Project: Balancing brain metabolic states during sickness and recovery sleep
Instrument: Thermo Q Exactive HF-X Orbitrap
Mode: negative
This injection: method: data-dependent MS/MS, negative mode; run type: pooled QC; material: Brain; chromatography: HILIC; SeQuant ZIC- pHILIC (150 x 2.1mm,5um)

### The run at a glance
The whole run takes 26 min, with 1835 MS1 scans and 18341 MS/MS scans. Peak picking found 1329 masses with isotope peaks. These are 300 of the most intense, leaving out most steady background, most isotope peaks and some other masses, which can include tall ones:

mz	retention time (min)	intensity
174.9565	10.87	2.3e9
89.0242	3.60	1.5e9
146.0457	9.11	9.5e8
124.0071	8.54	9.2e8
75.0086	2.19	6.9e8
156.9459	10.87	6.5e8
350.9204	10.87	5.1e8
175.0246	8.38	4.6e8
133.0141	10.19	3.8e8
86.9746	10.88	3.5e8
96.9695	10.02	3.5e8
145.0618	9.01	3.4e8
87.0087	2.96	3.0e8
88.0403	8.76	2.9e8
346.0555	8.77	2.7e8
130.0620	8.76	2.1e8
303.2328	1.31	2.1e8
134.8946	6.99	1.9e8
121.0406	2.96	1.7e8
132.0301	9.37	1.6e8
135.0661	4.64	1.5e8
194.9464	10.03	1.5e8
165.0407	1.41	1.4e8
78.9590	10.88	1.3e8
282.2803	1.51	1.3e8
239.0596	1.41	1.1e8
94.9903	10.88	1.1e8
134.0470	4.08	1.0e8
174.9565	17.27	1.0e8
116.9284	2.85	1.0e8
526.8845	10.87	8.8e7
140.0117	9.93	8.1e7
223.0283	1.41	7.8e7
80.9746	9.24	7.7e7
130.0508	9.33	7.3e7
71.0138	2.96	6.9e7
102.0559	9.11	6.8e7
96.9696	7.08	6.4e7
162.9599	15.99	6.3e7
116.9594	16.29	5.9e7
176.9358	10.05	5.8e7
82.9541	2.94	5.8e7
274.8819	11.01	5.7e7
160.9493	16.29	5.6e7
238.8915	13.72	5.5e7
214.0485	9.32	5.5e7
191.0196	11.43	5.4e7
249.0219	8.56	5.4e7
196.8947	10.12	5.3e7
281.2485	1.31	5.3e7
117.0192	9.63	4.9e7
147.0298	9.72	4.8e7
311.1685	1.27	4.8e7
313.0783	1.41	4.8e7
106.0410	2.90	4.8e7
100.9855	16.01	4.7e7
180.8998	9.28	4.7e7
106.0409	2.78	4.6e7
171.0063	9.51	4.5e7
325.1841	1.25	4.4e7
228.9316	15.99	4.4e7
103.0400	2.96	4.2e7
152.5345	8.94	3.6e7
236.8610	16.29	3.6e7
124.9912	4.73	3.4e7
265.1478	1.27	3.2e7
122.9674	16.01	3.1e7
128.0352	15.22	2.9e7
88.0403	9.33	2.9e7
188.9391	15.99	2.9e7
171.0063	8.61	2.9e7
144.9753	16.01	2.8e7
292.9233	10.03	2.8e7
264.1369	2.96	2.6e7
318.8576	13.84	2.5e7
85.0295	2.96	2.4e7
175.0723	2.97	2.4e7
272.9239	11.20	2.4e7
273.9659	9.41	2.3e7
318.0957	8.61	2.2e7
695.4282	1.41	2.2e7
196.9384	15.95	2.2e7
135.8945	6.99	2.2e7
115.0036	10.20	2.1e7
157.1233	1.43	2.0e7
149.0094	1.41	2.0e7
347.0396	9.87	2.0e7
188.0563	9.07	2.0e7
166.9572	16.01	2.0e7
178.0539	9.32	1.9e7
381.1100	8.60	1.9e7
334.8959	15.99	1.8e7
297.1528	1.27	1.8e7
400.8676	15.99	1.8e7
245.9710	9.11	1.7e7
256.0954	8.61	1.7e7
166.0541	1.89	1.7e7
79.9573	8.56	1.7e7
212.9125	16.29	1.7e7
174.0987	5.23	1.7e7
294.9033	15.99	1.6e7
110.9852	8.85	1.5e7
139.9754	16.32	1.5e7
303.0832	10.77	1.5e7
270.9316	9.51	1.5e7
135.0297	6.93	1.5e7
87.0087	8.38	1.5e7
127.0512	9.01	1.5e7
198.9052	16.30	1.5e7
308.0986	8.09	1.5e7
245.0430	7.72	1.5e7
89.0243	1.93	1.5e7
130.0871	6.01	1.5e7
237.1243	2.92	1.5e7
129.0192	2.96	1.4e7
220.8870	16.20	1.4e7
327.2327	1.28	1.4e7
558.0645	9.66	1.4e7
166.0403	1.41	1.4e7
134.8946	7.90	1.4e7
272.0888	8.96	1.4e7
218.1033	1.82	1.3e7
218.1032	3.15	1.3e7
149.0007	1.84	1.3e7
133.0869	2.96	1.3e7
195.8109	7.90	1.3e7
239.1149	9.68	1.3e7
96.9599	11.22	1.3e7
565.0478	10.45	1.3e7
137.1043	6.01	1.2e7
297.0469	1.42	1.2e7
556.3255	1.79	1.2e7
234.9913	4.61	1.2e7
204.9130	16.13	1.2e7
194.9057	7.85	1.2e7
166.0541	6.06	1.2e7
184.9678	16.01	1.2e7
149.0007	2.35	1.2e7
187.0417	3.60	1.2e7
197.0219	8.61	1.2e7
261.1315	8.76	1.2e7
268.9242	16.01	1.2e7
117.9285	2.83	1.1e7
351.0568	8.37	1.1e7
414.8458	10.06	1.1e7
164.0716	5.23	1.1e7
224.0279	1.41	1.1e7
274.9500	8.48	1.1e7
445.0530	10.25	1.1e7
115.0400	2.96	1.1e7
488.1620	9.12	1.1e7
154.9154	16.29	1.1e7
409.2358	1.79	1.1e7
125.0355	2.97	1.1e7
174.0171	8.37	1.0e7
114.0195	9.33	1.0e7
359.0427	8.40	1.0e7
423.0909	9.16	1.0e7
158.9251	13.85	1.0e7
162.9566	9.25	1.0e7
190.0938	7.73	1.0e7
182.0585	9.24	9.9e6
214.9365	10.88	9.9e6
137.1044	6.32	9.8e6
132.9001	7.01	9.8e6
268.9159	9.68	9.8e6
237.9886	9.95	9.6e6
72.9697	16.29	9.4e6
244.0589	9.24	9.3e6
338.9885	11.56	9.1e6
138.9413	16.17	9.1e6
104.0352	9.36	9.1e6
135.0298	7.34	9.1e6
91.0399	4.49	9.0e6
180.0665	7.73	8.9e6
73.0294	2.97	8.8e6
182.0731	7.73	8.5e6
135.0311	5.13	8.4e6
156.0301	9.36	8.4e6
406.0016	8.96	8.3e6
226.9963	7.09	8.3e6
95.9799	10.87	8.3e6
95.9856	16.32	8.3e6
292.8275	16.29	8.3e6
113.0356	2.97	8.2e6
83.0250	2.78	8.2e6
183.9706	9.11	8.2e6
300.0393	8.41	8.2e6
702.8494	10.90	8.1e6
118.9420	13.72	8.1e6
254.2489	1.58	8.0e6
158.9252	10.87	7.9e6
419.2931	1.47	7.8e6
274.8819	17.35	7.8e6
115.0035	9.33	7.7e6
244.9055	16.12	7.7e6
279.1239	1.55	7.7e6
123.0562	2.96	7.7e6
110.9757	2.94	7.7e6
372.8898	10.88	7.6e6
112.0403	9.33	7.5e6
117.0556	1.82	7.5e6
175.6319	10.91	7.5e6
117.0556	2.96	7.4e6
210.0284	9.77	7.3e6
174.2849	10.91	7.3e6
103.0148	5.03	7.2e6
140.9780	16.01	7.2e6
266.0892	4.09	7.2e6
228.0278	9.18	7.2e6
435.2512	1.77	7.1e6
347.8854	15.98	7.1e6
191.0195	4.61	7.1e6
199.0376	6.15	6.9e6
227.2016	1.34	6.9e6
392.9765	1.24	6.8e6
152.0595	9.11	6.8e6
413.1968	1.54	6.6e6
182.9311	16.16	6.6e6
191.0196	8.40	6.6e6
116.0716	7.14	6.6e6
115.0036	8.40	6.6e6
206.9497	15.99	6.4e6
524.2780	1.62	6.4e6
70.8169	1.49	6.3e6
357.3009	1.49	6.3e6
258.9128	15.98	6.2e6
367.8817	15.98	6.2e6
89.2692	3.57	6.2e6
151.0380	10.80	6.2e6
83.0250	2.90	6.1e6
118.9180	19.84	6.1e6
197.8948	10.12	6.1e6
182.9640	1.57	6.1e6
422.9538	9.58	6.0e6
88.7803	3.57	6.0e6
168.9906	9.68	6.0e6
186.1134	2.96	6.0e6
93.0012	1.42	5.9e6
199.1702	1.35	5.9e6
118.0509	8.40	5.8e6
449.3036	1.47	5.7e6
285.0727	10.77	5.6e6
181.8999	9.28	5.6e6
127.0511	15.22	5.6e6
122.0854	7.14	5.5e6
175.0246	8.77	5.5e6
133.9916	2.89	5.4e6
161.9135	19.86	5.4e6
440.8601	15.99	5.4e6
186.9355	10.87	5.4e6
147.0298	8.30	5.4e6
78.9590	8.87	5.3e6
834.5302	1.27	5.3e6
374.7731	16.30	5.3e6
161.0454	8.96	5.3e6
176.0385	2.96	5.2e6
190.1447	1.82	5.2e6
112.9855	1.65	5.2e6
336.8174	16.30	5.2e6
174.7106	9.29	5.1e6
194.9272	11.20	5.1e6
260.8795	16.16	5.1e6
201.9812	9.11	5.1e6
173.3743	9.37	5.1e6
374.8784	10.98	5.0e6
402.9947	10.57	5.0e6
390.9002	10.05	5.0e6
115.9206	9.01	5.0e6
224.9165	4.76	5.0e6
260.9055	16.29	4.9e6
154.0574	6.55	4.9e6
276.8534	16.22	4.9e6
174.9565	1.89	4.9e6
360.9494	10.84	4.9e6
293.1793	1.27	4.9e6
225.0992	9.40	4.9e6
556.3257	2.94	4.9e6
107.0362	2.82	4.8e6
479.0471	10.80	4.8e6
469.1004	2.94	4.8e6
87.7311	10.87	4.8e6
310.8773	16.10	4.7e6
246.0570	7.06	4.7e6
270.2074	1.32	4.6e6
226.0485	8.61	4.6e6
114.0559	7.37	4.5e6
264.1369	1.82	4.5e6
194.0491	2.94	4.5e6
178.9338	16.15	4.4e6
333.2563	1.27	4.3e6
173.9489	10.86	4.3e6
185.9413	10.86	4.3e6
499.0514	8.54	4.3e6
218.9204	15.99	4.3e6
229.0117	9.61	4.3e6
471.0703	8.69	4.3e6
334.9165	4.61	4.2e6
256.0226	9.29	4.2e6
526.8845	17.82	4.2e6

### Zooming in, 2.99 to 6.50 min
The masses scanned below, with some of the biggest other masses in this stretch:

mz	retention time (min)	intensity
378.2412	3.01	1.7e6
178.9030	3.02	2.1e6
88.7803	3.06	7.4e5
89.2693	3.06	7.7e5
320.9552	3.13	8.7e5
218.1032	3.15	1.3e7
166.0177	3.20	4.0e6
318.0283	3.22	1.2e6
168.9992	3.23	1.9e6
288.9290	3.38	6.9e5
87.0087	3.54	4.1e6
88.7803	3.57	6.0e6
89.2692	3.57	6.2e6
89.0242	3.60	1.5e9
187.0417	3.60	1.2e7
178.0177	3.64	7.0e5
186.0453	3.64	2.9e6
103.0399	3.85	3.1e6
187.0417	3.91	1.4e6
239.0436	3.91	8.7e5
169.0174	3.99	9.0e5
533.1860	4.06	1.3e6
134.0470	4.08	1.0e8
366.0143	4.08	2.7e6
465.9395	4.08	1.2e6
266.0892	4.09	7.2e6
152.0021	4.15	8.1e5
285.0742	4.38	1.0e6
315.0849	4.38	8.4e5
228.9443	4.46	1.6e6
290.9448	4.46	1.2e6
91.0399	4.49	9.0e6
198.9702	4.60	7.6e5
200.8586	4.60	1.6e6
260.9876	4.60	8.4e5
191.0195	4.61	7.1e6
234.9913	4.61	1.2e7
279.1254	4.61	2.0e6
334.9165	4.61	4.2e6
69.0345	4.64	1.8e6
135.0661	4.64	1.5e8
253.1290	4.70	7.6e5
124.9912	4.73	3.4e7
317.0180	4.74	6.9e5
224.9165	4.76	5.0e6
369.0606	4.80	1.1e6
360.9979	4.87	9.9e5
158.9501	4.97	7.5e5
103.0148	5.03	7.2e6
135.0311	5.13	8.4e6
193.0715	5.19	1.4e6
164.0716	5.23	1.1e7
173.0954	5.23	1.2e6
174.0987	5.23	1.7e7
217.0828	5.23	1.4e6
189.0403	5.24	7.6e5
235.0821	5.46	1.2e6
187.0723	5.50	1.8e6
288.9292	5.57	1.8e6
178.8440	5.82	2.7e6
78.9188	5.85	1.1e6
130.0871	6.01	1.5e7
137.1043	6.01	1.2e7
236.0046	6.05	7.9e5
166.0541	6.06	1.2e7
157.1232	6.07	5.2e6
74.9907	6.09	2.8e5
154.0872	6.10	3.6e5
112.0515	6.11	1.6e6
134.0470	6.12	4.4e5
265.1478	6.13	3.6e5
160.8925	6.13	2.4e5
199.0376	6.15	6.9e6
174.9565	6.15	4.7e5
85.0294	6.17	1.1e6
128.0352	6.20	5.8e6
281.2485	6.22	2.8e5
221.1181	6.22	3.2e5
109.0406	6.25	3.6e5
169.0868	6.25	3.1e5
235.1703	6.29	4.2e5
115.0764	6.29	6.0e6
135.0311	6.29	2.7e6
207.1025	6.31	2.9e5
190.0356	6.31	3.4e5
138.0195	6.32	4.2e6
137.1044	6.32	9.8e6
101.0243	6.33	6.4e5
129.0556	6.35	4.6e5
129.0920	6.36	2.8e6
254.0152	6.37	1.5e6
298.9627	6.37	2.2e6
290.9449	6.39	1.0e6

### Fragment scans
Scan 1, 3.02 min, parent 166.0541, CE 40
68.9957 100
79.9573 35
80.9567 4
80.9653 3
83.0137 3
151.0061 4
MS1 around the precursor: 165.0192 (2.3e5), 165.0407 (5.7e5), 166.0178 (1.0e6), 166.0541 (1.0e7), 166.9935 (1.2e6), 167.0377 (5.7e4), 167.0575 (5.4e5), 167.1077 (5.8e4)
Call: Tentative composition C5H12NO3S-. This scan alone may not settle the call. Much of the strong signal is not assigned to this ion.

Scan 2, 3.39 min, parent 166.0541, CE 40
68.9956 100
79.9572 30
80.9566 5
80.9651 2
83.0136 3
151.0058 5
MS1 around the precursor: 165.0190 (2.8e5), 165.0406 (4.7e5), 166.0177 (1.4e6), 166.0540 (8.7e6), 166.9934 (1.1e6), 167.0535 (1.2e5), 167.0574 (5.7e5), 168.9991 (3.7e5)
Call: Tentative composition C5H12NO3S-. This scan alone may not settle the call. Much of the strong signal is not assigned to this ion.

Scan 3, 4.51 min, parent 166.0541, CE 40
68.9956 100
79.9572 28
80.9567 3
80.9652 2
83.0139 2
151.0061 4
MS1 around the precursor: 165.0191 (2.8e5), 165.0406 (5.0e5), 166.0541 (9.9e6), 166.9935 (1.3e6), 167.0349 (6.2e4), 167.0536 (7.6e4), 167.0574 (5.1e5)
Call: Tentative composition C5H12NO3S-. This scan alone may not settle the call. Much of the strong signal is not assigned to this ion.

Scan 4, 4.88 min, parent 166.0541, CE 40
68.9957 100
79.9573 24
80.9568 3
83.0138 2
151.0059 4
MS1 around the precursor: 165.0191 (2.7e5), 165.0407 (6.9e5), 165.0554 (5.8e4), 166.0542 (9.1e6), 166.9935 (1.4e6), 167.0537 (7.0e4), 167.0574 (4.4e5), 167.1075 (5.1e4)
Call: Tentative composition C5H12NO3S-. This scan alone may not settle the call. Much of the strong signal is not assigned to this ion.

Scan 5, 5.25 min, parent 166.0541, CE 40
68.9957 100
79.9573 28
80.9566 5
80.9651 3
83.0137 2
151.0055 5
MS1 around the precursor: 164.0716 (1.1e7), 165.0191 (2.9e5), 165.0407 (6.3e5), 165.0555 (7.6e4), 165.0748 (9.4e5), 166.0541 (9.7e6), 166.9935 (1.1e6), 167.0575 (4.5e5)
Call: Tentative composition C5H12NO3S-. This scan alone may not settle the call. Much of the strong signal is not assigned to this ion.

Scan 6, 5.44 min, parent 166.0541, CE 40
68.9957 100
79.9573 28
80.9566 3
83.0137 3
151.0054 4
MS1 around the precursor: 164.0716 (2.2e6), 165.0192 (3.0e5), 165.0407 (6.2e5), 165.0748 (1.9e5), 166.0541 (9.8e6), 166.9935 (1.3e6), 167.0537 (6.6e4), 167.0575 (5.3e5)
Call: Tentative composition C5H12NO3S-. This scan alone may not settle the call. Much of the strong signal is not assigned to this ion.

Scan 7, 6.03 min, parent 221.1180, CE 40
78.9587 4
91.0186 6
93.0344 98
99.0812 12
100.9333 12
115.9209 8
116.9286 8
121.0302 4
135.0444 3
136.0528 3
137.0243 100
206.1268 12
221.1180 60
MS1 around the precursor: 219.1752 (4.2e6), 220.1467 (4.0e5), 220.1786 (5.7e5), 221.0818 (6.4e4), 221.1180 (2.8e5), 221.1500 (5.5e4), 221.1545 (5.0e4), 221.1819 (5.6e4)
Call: Tentatively Hexyl salicylate, CCCCCCOC(=O)c1ccccc1O or a related isomer (C13H18O3, [M-H]-). (p = 0.51) Class: Benzene and substituted derivatives. The spectrum may be mixed.
Candidates for C13H18O3 [M-H]-, with the chance of each: Hexyl salicylate, CCCCCCOC(=O)c1ccccc1O, p=39%; other, p=61%
Peak assignments: m/z 93.0344 C6H5O-; m/z 99.0812 C6H11O-; m/z 121.0302 C7H5O2-; m/z 137.0243 C7H5O3-; m/z 221.1180 C13H17O3- precursor

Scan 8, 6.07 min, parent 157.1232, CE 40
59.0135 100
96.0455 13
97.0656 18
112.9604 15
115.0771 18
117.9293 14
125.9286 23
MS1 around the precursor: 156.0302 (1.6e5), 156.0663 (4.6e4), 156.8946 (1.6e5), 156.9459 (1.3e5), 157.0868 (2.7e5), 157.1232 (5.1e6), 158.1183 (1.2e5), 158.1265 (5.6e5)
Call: Ion C9H17O2-, likely [M-H]- of C9H18O2; structure open. (p = 0.97).
Candidates for C9H18O2 [M-H]-, with the chance of each: Isopropyl hexanoate, CCCCCC(=O)OC(C)C, p=19%; Propyl hexanoate, CCCCCC(=O)OCCC, p=16%; other, p=65%
Peak assignments: m/z 59.0135 C2H3O2-; m/z 97.0656 C6H9O-; m/z 115.0771 C6H11O2-

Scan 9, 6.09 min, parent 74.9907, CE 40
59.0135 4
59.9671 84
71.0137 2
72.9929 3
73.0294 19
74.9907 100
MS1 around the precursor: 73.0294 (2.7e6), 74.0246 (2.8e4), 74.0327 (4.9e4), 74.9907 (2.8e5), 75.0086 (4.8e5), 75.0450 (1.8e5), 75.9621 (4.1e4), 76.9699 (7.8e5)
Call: Ion C2H3OS-, likely [M-H]- of C2H4OS; structure open. (p = 0.88) The spectrum may be mixed.
Candidates for C2H4OS [M-H]-, with the chance of each: Thioacetic acid, CC(=O)S, p=43%; other, p=57%

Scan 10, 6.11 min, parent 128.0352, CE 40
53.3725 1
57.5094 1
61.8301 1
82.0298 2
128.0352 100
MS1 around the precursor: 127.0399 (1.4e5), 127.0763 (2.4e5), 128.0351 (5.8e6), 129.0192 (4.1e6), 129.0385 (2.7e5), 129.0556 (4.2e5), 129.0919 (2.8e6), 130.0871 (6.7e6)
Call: The ion is C5H6NO3-. This scan alone may not settle the call.

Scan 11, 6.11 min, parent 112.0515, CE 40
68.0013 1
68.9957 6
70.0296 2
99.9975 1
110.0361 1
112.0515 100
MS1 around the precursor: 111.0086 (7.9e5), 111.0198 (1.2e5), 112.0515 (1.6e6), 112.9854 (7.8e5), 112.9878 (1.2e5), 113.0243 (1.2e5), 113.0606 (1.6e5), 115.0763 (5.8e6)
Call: The ion is C4H6N3O-.

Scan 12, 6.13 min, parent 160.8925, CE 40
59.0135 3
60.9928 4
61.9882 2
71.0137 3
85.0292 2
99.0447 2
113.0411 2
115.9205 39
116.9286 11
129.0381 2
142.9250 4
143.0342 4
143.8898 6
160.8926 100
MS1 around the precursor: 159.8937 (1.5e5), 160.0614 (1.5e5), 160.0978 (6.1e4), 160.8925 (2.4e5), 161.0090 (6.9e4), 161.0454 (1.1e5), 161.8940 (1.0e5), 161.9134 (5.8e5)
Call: Likely inorganic or metal-containing ion. (p = 0.80) The spectrum may be mixed.

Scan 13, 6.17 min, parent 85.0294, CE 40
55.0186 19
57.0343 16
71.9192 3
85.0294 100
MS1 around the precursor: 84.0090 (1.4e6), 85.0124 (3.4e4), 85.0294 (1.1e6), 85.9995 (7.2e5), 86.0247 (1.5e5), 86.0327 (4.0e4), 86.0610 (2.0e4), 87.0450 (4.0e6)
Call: Ion C4H5O2-, likely [M-H]- of C4H6O2; structure open. (p = 0.93).
Candidates for C4H6O2 [M-H]-, with the chance of each: Methacrylic acid, C=C(C)C(=O)O, p=24%; Cyclopropane carboxylic acid, O=C(O)C1CC1, p=6%; 1-(oxiran-2-yl)ethenol, C=C(O)C1CO1, p=4%; other, p=66%
Peak assignments: m/z 55.0186 C3H3O-; m/z 57.0343 C3H5O-; m/z 85.0294 C4H5O2- precursor

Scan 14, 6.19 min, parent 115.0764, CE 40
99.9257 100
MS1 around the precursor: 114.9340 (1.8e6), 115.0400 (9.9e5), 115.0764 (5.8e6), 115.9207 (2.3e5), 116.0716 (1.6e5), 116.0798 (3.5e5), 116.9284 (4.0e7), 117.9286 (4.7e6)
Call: The ion is C6H11O2-. May be an in-source fragment. Much of the strong signal is not assigned to this ion.

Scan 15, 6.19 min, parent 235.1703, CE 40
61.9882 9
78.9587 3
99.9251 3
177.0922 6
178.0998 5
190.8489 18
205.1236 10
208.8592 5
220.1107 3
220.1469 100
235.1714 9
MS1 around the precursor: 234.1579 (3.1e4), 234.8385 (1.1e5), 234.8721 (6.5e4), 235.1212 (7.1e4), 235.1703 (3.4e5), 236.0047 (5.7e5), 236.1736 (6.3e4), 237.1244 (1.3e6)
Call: Ion C15H23O2-, likely [M-H]- of C15H24O2; structure open. (p = 1.00). Class: Phenols.
Candidates for C15H24O2 [M-H]-, with the chance of each: 2,6-di-tert-butyl-4-methoxyphenol, COc1cc(C(C)(C)C)c(O)c(C(C)(C)C)c1, p=31%; 2,5-Di-tert-butyl-4-methoxyphenol, COc1cc(C(C)(C)C)c(O)cc1C(C)(C)C, p=16%; other, p=53%
Peak assignments: m/z 177.0922 C11H13O2-; m/z 205.1236 C13H17O2-; m/z 220.1469 C14H20O2-•; m/z 235.1714 C15H23O2- precursor

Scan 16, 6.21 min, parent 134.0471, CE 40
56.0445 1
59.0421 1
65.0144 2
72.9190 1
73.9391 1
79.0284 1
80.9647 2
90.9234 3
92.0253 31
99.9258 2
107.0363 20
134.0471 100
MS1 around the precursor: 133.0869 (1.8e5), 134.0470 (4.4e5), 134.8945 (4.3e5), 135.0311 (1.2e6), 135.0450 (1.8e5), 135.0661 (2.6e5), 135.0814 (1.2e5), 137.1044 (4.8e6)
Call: The ion is C5H4N5-. (p = 1.00).
Peak assignments: m/z 65.0144 C3HN2-; m/z 92.0253 C4H2N3-; m/z 107.0363 C4H3N4-; m/z 134.0471 C5H4N5- precursor

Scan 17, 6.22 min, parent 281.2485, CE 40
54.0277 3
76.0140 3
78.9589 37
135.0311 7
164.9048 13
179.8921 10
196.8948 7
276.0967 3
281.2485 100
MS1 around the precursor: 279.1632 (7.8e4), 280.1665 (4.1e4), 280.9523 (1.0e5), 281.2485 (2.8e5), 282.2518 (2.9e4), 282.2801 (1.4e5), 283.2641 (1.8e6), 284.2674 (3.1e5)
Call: Tentative composition C18H33O2-. This scan alone may not settle the call.

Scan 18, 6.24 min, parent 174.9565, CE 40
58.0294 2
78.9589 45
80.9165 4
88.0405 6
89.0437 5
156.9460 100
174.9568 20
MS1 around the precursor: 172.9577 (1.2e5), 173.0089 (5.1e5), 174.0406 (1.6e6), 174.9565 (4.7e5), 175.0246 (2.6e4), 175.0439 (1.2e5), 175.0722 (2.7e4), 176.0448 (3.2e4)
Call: Ion CH5O6P2-, likely [M-H]- of CH6O6P2; structure open. (p = 0.99).
Candidates for CH6O6P2 [M-H]-, with the chance of each: Medronic acid, O=P(O)(O)CP(=O)(O)O, p=50%; [hydroxy(hydroxymethyl)phosphoryl]phosphonic acid, O=P(O)(O)P(=O)(O)CO, p=5%; other, p=45%
Peak assignments: m/z 78.9589 O3P-; m/z 156.9460 CH3O5P2-; m/z 174.9568 CH5O6P2- precursor

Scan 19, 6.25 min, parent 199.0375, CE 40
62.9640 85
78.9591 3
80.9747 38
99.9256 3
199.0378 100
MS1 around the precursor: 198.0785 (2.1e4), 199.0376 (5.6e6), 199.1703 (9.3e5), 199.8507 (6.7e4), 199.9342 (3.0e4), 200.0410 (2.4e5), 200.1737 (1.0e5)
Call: Tentative composition C5H12O6P-. (p = 0.69).
Peak assignments: m/z 80.9747 H2O3P-; m/z 199.0378 C5H12O6P- precursor

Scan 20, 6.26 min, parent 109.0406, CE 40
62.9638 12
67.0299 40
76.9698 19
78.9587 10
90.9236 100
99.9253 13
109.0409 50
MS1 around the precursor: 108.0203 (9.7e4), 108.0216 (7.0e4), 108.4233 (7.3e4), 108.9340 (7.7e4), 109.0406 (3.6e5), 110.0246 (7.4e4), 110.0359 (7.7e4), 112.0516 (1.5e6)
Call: Tentative composition C5H5N2O-. The call may need more than this one scan. Much of the strong signal is not assigned to this ion.

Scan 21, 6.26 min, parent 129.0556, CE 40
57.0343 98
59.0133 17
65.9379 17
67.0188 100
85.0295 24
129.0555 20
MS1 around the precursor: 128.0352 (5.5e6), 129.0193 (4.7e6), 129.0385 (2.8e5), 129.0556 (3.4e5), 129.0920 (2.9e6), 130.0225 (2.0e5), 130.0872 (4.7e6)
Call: The ion is C6H9O3-. (p = 1.00).
Peak assignments: m/z 57.0343 C3H5O-; m/z 59.0133 C2H3O2-; m/z 67.0188 C4H3O-; m/z 85.0295 C4H5O2-; m/z 129.0555 C6H9O3- precursor

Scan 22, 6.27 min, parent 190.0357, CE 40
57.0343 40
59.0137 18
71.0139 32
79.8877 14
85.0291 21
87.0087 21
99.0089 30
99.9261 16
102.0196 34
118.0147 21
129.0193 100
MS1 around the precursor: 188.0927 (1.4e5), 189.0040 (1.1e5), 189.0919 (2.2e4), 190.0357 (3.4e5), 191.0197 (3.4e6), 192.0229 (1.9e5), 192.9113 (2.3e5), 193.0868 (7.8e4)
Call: The ion is C6H8NO6-. (p = 1.00).
Peak assignments: m/z 57.0343 C3H5O-; m/z 59.0137 C2H3O2-; m/z 71.0139 C3H3O2-; m/z 85.0291 C4H5O2-; m/z 87.0087 C3H3O3-; m/z 99.0089 C4H3O3-; m/z 102.0196 C3H4NO3-; m/z 118.0147 C3H4NO4-; m/z 129.0193 C5H5O4-

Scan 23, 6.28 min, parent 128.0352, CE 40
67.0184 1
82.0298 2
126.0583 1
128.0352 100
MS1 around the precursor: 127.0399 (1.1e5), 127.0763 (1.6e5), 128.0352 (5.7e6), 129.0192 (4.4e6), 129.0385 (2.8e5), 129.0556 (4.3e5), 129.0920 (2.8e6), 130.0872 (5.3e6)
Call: The ion is C5H6NO3-. (p = 0.99).
Peak assignments: m/z 67.0184 C4H3O-; m/z 82.0298 C4H4NO-; m/z 128.0352 C5H6NO3- precursor

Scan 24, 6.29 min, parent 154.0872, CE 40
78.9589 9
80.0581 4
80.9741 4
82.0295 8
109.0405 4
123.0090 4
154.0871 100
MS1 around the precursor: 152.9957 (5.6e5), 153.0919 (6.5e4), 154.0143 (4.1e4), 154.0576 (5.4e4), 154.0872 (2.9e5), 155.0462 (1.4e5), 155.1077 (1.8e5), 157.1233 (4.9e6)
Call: Tentative composition C8H12NO2-.

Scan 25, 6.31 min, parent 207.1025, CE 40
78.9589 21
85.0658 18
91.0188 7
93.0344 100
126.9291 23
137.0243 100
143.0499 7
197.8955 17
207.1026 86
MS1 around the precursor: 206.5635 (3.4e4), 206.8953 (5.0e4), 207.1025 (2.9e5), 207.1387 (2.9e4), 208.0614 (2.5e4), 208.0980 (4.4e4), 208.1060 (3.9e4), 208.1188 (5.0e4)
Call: Ion C12H15O3-, likely [M-H]- of C12H16O3; structure open. (p = 1.00). Class: Benzene and substituted derivatives.
Candidates for C12H16O3 [M-H]-, with the chance of each: Isoamyl salicylate, CC(C)CCOC(=O)c1ccccc1O, p=32%; Amyl salicylate, CCCCCOC(=O)c1ccccc1O, p=21%; 2-methylbutyl 2-hydroxybenzoate, CCC(C)COC(=O)c1ccccc1O, p=4%; other, p=43%
Peak assignments: m/z 85.0658 C5H9O-; m/z 93.0344 C6H5O-; m/z 137.0243 C7H5O3-; m/z 143.0499 C10H7O-; m/z 207.1026 C12H15O3- precursor

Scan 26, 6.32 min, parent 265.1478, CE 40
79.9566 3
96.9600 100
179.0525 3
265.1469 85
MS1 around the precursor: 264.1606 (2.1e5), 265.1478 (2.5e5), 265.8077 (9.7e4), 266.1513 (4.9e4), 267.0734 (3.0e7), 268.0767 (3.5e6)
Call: Ion C12H25O4S-, likely [M-H]- of C12H26O4S; structure open. (p = 0.92).
Peak assignments: m/z 96.9600 HO4S-; m/z 265.1469 C12H25O4S- precursor

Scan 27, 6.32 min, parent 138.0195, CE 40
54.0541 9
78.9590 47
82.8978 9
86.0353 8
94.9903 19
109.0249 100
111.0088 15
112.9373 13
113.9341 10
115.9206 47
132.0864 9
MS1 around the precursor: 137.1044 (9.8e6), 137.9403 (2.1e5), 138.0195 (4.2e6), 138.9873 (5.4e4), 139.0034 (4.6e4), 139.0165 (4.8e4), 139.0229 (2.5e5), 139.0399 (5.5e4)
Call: Tentative composition C6H4NO3-. The call may need more than this one scan. Much of the strong signal is not assigned to this ion.

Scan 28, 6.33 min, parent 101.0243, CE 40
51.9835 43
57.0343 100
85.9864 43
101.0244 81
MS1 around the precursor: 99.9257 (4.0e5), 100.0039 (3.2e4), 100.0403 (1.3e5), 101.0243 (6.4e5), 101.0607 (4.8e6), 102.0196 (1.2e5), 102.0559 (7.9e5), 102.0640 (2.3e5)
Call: The ion is C4H5O3-. (p = 1.00).
Peak assignments: m/z 57.0343 C3H5O-; m/z 101.0244 C4H5O3- precursor

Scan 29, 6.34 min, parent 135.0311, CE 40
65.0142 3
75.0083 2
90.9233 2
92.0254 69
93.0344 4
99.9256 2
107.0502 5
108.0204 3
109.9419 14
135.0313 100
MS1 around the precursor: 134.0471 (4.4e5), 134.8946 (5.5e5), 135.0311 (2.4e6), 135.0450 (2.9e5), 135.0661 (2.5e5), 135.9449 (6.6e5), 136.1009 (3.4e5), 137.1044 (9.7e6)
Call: The ion is C5H3N4O-. (p = 1.00).
Peak assignments: m/z 65.0142 C3HN2-; m/z 92.0254 C4H2N3-; m/z 135.0313 C5H3N4O- precursor

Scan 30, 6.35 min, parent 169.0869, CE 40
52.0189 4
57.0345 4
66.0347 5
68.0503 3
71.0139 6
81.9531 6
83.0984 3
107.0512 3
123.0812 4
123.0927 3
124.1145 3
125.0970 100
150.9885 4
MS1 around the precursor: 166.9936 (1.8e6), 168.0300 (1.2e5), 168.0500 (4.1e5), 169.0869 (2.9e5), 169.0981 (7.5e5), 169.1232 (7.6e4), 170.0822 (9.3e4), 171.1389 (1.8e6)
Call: [M-H-H2O]- of C9H16O4; best candidate, uncertain: Azelaic acid, O=C(O)CCCCCCCC(=O)O. Another ion of the same compound would help confirm this. (p = 0.53) The spectrum may be mixed.
Peak assignments: m/z 57.0345 C3H5O-; m/z 71.0139 C3H3O2-; m/z 123.0812 C8H11O-; m/z 125.0970 C8H13O-

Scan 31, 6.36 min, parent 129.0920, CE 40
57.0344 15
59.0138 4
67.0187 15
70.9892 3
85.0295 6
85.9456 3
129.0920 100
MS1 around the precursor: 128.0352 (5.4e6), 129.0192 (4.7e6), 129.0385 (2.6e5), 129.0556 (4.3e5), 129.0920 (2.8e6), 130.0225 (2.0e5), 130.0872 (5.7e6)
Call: Ion C7H13O2-, likely [M-H]- of C7H14O2; structure open. (p = 0.96).
Peak assignments: m/z 57.0344 C3H5O-; m/z 59.0138 C2H3O2-; m/z 67.0187 C4H3O-; m/z 85.0295 C4H5O2-; m/z 129.0920 C7H13O2- precursor

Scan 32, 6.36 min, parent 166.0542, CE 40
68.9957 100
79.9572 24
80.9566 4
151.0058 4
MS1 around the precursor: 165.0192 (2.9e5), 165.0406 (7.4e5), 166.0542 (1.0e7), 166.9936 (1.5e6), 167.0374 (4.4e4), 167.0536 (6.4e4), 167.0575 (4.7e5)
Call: Tentative composition C5H12NO3S-. This scan alone may not settle the call. Much of the strong signal is not assigned to this ion.

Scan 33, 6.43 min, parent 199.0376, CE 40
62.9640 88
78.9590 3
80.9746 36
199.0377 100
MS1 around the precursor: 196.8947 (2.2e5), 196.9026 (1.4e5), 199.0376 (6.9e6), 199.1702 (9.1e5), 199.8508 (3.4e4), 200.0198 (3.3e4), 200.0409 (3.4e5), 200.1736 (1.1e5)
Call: Tentative composition C5H12O6P-. (p = 0.69).
Candidates for C5H13O6P [M-H]-, with the chance of each: OCC(CO)(CO)COP(O)O, p=24%; other, p=76%
Peak assignments: m/z 80.9746 H2O3P-; m/z 199.0377 C5H12O6P- precursor

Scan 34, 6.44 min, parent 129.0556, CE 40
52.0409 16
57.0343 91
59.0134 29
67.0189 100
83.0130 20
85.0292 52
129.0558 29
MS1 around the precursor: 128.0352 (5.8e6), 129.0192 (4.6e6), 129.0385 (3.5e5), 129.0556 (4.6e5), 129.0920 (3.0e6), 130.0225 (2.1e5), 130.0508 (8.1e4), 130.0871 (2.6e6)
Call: The ion is C6H9O3-. (p = 1.00).
Peak assignments: m/z 57.0343 C3H5O-; m/z 59.0134 C2H3O2-; m/z 67.0189 C4H3O-; m/z 83.0130 C4H3O2-; m/z 85.0292 C4H5O2-; m/z 129.0558 C6H9O3- precursor

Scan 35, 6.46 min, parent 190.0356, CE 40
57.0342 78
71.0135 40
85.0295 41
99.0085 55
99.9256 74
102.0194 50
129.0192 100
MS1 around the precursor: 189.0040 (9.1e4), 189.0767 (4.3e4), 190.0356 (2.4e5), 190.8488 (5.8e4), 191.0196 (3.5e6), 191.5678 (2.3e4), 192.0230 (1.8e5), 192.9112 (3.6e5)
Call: The ion is C6H8NO6-. (p = 1.00).
Peak assignments: m/z 57.0342 C3H5O-; m/z 71.0135 C3H3O2-; m/z 85.0295 C4H5O2-; m/z 99.0085 C4H3O3-; m/z 102.0194 C3H4NO3-; m/z 129.0192 C5H5O4-

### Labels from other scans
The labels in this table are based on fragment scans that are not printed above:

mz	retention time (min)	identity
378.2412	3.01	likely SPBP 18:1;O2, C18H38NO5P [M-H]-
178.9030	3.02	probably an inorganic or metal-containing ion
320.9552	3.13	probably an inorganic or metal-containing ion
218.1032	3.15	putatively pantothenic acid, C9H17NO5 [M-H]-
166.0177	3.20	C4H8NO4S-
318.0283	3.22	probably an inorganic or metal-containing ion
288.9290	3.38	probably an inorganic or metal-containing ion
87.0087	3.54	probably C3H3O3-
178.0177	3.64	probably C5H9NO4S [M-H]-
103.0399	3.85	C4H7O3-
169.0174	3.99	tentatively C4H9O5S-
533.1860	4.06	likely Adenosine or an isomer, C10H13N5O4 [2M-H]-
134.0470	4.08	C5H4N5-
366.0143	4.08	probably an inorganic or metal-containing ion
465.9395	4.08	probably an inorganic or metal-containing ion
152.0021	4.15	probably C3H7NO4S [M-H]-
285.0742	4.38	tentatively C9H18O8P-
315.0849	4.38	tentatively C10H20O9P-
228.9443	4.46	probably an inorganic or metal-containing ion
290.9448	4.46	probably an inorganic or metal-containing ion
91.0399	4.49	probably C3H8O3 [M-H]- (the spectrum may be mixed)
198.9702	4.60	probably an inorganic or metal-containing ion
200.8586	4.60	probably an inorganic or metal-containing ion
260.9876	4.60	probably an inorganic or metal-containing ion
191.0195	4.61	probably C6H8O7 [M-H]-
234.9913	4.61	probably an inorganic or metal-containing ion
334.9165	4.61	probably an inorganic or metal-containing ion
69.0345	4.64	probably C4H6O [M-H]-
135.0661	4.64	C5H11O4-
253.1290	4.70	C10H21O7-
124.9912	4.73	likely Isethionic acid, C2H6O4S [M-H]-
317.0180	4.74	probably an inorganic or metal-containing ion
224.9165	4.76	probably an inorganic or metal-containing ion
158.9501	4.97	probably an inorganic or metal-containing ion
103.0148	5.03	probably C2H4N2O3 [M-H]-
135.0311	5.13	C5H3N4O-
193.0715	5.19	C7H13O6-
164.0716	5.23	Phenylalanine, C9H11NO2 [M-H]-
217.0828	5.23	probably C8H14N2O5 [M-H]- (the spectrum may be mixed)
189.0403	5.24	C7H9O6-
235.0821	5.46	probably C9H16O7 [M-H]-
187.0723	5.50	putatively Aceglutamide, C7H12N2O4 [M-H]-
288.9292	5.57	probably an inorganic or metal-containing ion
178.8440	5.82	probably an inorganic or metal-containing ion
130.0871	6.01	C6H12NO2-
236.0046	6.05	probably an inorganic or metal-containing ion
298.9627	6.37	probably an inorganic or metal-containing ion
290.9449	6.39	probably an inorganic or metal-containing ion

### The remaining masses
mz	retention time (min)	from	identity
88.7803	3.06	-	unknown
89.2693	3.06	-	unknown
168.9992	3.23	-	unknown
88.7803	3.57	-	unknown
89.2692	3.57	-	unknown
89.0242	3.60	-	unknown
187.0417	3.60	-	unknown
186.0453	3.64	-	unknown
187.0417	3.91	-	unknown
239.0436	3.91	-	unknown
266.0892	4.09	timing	probably [M-H]- of the molecule that gives 533.1860 (likely Adenosine or an isomer)
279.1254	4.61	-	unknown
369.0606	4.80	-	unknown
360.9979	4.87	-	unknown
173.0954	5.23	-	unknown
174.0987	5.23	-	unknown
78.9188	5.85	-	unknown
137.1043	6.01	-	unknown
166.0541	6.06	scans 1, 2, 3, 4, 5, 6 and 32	tentatively C5H12NO3S- (the spectrum may be mixed)
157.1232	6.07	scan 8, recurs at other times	probably C9H18O2 [M-H]- (perhaps background, or a peak's tail)
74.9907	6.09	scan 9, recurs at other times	probably C2H4OS [M-H]- (the spectrum may be mixed) (perhaps background, or a peak's tail)
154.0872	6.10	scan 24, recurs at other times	tentatively C8H12NO2- (perhaps background, or a peak's tail)
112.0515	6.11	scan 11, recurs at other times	probably C4H6N3O- (perhaps background, or a peak's tail)
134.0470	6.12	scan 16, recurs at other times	C5H4N5- (perhaps background, or a peak's tail)
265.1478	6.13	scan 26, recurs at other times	probably C12H26O4S [M-H]- (perhaps background, or a peak's tail)
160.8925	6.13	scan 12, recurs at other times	probably an inorganic or metal-containing ion (perhaps background, or a peak's tail)
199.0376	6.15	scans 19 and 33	tentatively C5H12O6P-
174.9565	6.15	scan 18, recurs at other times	probably CH6O6P2 [M-H]- (perhaps background, or a peak's tail)
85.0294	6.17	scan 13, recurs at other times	probably C4H6O2 [M-H]- (perhaps background, or a peak's tail)
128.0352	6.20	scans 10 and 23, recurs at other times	probably C5H6NO3- (perhaps background, or a peak's tail)
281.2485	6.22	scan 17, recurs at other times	tentatively C18H33O2- (perhaps background, or a peak's tail)
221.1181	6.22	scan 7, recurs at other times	tentatively Hexyl salicylate or an isomer, C13H18O3 [M-H]- (the spectrum may be mixed) (perhaps background, or a peak's tail)
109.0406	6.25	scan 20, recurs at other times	tentatively C5H5N2O- (the spectrum may be mixed) (perhaps background, or a peak's tail)
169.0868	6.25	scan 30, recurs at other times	tentatively Azelaic acid, C9H16O4 [M-H-H2O]- (the spectrum may be mixed) (perhaps background, or a peak's tail)
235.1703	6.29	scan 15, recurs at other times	probably C15H24O2 [M-H]- (perhaps background, or a peak's tail)
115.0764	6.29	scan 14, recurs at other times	probably C6H11O2- (the spectrum may be mixed) (perhaps background, or a peak's tail)
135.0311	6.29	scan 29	C5H3N4O-
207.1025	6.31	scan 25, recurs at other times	probably C12H16O3 [M-H]- (perhaps background, or a peak's tail)
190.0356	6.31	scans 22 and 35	C6H8NO6-
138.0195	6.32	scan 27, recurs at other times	tentatively C6H4NO3- (the spectrum may be mixed) (perhaps background, or a peak's tail)
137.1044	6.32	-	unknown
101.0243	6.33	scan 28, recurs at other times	C4H5O3- (perhaps background, or a peak's tail)
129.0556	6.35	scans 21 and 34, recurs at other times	C6H9O3- (perhaps background, or a peak's tail)
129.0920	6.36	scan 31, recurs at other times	probably C7H14O2 [M-H]- (perhaps background, or a peak's tail)
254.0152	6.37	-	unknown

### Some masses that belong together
- At 4.06 min, 2 masses probably come from one molecule, likely Adenosine or an isomer (C10H13N5O4): 533.1860 [2M-H]- and 266.0892 [M-H]-.